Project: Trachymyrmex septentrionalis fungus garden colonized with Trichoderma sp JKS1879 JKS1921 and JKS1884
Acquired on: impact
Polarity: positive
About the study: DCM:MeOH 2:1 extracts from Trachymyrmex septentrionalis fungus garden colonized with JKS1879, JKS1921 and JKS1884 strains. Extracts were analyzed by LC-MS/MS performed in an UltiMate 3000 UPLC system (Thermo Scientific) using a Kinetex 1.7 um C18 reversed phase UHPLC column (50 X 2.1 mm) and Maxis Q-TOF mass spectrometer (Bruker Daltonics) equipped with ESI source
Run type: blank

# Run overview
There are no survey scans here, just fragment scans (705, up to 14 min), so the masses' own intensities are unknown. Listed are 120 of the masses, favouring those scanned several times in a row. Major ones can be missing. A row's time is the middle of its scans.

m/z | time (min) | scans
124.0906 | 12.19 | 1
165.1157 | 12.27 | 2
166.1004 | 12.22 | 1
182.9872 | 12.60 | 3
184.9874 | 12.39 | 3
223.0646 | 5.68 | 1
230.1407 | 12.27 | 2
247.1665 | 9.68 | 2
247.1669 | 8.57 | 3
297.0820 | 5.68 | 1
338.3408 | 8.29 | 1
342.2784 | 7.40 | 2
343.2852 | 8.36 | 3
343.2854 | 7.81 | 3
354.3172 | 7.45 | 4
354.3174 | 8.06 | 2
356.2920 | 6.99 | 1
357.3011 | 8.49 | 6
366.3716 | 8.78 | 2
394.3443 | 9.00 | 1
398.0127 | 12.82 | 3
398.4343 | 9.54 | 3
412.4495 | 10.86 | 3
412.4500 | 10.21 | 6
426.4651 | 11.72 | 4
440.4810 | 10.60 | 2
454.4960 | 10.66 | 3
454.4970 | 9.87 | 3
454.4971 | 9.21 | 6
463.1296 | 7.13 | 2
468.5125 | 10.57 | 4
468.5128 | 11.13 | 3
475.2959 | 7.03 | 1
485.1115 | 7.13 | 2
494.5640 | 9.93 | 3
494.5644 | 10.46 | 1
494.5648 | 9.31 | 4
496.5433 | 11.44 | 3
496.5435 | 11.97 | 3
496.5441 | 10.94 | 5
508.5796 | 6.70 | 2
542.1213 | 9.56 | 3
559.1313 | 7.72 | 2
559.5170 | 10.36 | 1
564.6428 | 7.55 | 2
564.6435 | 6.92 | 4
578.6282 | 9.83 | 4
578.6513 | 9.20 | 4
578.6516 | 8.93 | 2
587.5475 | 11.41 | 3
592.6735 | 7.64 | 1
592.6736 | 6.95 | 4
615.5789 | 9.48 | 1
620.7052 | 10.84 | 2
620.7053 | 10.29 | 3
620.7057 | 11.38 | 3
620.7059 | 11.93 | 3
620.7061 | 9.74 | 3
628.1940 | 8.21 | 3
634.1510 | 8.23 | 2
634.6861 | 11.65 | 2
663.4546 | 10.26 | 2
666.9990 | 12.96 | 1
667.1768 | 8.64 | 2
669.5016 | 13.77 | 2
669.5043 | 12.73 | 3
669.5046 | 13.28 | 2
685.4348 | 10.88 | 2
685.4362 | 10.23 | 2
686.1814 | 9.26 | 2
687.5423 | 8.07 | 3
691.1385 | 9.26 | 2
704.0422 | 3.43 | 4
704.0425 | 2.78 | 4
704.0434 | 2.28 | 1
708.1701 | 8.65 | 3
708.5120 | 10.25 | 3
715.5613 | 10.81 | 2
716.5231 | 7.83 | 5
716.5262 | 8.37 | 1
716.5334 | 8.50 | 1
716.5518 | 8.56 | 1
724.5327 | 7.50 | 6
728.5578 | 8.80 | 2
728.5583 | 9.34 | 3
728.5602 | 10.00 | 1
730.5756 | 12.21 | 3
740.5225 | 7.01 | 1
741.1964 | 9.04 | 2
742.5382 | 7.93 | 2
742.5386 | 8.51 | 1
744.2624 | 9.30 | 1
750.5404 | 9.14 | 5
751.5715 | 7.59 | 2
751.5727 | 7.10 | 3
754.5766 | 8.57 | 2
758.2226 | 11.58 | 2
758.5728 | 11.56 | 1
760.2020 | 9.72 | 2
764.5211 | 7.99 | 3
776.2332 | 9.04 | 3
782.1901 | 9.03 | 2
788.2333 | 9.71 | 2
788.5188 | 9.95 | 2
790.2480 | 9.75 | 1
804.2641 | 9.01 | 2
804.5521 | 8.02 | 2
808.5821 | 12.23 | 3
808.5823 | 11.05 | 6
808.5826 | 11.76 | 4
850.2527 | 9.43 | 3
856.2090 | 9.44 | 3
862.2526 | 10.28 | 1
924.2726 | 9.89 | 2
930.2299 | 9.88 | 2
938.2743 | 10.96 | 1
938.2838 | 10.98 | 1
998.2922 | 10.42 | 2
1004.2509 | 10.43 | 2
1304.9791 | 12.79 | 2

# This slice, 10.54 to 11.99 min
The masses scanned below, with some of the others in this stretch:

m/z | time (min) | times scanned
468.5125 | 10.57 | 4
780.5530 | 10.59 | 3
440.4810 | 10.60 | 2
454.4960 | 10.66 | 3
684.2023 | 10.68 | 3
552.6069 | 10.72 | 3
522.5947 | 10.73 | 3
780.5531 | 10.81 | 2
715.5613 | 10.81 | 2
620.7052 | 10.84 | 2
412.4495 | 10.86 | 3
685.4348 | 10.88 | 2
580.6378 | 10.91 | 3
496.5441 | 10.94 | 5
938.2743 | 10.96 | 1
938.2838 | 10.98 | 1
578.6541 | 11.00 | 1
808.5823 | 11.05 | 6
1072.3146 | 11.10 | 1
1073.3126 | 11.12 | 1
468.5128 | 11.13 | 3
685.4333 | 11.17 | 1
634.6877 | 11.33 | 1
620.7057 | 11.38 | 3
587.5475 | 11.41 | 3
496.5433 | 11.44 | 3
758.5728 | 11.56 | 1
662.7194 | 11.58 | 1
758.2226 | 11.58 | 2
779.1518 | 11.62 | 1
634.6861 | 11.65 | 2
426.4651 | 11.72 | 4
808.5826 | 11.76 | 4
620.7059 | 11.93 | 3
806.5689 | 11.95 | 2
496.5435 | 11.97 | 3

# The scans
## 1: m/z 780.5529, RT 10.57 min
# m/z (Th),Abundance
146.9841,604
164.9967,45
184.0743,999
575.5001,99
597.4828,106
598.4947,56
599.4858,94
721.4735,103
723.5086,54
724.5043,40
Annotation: Tentative composition C42H80NNaO8P+. (p = 0.62). Likely class: Glycerophospholipids.
Annotated peaks:
146.9841 C4H4O4P+

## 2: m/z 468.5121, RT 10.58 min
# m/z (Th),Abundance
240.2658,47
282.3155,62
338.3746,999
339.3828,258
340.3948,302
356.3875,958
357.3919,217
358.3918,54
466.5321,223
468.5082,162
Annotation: Tentative composition C31H66NO+.

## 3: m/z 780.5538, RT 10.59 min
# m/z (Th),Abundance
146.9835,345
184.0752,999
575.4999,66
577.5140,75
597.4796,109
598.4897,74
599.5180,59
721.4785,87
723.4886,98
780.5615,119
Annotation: Tentative composition C42H80NNaO8P+. (p = 0.62).
Annotated peaks:
780.5615 C42H80NNaO8P+ precursor
721.4785 C39H71NaO8P+
146.9835 C2H5NaO4P+

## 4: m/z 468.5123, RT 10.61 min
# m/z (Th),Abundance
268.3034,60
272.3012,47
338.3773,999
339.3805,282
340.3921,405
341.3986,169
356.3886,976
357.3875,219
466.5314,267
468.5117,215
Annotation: Tentative composition C31H66NO+. (p = 0.52).
Annotated peaks:
468.5117 C31H66NO+ precursor
356.3886 C23H50NO+
338.3773 C23H48N+
268.3034 C18H38N+

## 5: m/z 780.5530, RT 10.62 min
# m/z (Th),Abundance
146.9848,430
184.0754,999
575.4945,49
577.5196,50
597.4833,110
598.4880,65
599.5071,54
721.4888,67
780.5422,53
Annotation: Tentative composition C42H80NNaO8P+. (p = 0.62). Likely class: Glycerophospholipids.
Annotated peaks:
146.9848 C4H4O4P+

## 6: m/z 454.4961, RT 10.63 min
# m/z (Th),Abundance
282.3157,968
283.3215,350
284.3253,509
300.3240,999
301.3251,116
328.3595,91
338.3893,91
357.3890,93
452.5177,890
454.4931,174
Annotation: Tentative composition C30H64NO+. A better scan would help confirm this.

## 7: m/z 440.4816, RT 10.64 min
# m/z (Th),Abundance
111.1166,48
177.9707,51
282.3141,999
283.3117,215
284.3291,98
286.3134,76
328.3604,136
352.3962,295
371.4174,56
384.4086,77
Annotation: Tentative composition C29H62NO+.

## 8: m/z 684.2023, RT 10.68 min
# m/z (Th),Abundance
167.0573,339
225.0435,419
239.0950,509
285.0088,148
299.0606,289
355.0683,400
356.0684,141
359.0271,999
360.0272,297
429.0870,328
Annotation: Likely siloxane background ion. (p = 0.95)

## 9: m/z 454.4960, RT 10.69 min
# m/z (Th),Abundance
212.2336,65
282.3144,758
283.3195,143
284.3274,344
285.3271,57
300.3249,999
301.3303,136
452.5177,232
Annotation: Tentative composition C30H64NO+. A better scan would help confirm this.

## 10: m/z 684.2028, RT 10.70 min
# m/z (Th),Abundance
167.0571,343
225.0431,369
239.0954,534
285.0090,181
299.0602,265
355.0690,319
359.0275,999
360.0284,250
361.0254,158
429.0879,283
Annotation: Likely siloxane background ion. (p = 0.95)

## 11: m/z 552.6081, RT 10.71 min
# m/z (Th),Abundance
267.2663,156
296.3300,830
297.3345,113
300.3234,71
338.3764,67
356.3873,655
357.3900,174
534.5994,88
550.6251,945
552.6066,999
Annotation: Tentative composition C37H78NO+.

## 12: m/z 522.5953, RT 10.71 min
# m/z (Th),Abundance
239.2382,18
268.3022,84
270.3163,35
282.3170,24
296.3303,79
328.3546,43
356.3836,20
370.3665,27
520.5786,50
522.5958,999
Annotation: Tentative composition C36H76N+.

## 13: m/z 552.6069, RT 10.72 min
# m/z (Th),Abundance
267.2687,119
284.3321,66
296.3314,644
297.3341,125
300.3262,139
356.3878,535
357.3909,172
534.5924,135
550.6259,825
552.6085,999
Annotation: Tentative composition C37H78NO+. (p = 0.72).
Annotated peaks:
552.6085 C37H78NO+ precursor
356.3878 C23H50NO+
300.3262 C19H42NO+
296.3314 C20H42N+
284.3321 C19H42N+
267.2687 C18H35O+

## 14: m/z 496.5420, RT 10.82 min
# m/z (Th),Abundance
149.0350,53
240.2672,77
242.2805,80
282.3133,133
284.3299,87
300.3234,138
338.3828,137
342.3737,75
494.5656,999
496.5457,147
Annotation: Tentative composition C33H70NO+. A better scan would help confirm this. Much of the strong signal is not assigned to this ion.

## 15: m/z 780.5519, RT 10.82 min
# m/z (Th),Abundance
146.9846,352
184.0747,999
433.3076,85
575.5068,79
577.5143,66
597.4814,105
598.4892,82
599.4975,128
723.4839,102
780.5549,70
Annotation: Tentative composition C42H80NNaO8P+. (p = 0.62).
Annotated peaks:
780.5549 C42H80NNaO8P+ precursor
723.4839 C38H71NNaO8P+•
146.9846 C4H4O4P+

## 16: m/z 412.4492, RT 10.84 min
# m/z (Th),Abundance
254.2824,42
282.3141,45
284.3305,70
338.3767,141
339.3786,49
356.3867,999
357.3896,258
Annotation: Tentative composition C27H58NO+. A better scan would help confirm this.

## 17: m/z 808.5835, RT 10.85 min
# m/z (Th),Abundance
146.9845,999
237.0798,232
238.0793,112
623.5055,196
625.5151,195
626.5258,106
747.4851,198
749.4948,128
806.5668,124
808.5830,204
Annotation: Probably PC O-38:6;O, C46H82NO8P, as [M+H]+. (p = 0.75).
Annotated peaks:
808.5830 C46H83NO8P+ precursor
626.5258 C37H73NO4P+
237.0798 C15H11NO2+•
146.9845 C4H4O4P+

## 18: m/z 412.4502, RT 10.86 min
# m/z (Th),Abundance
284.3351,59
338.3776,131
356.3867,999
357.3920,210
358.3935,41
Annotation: Ion formula C27H58NO+; adduct and structure open. A better scan would help confirm this.

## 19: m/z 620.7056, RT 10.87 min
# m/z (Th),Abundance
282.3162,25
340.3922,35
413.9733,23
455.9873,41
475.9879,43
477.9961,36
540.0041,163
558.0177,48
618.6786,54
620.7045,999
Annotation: Likely inorganic or metal-containing ion. A better scan would help confirm this. (p = 0.78)

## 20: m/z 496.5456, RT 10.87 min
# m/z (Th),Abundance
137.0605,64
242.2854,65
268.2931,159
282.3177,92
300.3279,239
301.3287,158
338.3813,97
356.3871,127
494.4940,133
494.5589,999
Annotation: Ion formula C33H70NO+; adduct and structure open. A better scan would help confirm this. Much of the strong signal is not assigned to this ion.

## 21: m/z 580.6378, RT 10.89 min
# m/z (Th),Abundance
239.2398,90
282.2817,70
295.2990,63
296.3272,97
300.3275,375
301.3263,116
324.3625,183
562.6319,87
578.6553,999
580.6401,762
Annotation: Tentative composition C39H82NO+. A better scan would help confirm this.

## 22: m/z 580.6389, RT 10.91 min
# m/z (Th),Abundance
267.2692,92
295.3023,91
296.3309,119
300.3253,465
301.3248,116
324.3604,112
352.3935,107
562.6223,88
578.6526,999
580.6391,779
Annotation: Tentative composition C39H82NO+. A better scan would help confirm this.

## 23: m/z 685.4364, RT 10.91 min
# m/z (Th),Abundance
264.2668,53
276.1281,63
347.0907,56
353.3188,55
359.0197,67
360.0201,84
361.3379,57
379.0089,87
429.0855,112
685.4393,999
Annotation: Likely siloxane background ion. A better scan would help confirm this. (p = 0.92)

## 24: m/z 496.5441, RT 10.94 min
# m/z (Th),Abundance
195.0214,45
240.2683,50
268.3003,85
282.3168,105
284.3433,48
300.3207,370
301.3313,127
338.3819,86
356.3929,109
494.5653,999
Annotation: Tentative composition C33H70NO+. Much of the strong signal is not assigned to this ion.

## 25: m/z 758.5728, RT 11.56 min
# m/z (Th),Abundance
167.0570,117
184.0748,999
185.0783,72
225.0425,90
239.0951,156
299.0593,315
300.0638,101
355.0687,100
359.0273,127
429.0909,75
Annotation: Likely formula C42H80NO8P ([M+H]+, ion C42H81NO8P+). (p = 0.86).
Annotated peaks:
239.0951 C15H13NO2+•
184.0748 C5H15NO4P+

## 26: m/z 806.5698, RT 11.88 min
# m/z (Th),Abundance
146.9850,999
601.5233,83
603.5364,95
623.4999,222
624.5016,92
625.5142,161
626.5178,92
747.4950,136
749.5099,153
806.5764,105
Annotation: Tentative composition C46H81NO8P+. (p = 0.63).
Annotated peaks:
806.5764 C46H81NO8P+ precursor
749.5099 C43H74O8P+
747.4950 C43H72O8P+
603.5364 C39H71O4+
601.5233 C39H69O4+
146.9850 C4H4O4P+

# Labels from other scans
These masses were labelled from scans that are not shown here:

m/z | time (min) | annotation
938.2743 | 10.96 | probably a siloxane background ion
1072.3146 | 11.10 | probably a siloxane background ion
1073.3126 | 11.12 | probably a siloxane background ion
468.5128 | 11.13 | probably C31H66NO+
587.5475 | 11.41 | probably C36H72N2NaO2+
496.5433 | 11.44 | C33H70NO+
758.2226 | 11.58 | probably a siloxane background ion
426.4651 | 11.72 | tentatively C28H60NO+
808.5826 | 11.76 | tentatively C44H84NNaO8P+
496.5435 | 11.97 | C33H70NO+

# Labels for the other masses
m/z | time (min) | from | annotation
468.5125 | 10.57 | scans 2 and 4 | tentatively C31H66NO+
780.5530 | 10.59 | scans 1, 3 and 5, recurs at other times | tentatively C42H80NNaO8P+ (perhaps background, or a peak's tail)
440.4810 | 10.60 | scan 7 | tentatively C29H62NO+
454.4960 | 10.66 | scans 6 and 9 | tentatively C30H64NO+
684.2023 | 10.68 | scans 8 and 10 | probably a siloxane background ion
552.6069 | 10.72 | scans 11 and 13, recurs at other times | tentatively C37H78NO+ (perhaps background, or a peak's tail)
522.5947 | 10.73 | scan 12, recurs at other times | tentatively C36H76N+ (perhaps background, or a peak's tail)
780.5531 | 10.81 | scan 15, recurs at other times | tentatively C42H80NNaO8P+ (perhaps background, or a peak's tail)
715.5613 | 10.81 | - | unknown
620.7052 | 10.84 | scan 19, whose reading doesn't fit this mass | unknown
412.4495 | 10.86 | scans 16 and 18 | tentatively C27H58NO+
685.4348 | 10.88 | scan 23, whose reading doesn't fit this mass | unknown
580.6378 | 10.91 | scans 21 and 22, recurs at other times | tentatively C39H82NO+ (perhaps background, or a peak's tail)
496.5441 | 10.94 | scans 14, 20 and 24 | tentatively C33H70NO+ (the spectrum may be mixed)
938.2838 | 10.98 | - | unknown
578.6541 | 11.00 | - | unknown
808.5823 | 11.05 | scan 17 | likely PC O-38:6;O, C46H82NO8P [M+H]+
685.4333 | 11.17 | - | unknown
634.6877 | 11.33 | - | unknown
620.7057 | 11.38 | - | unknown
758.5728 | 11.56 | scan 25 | probably C42H80NO8P [M+H]+
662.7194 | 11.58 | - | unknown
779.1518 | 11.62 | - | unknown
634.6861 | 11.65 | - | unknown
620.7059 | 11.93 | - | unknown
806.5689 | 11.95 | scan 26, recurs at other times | tentatively C46H81NO8P+ (perhaps background, or a peak's tail)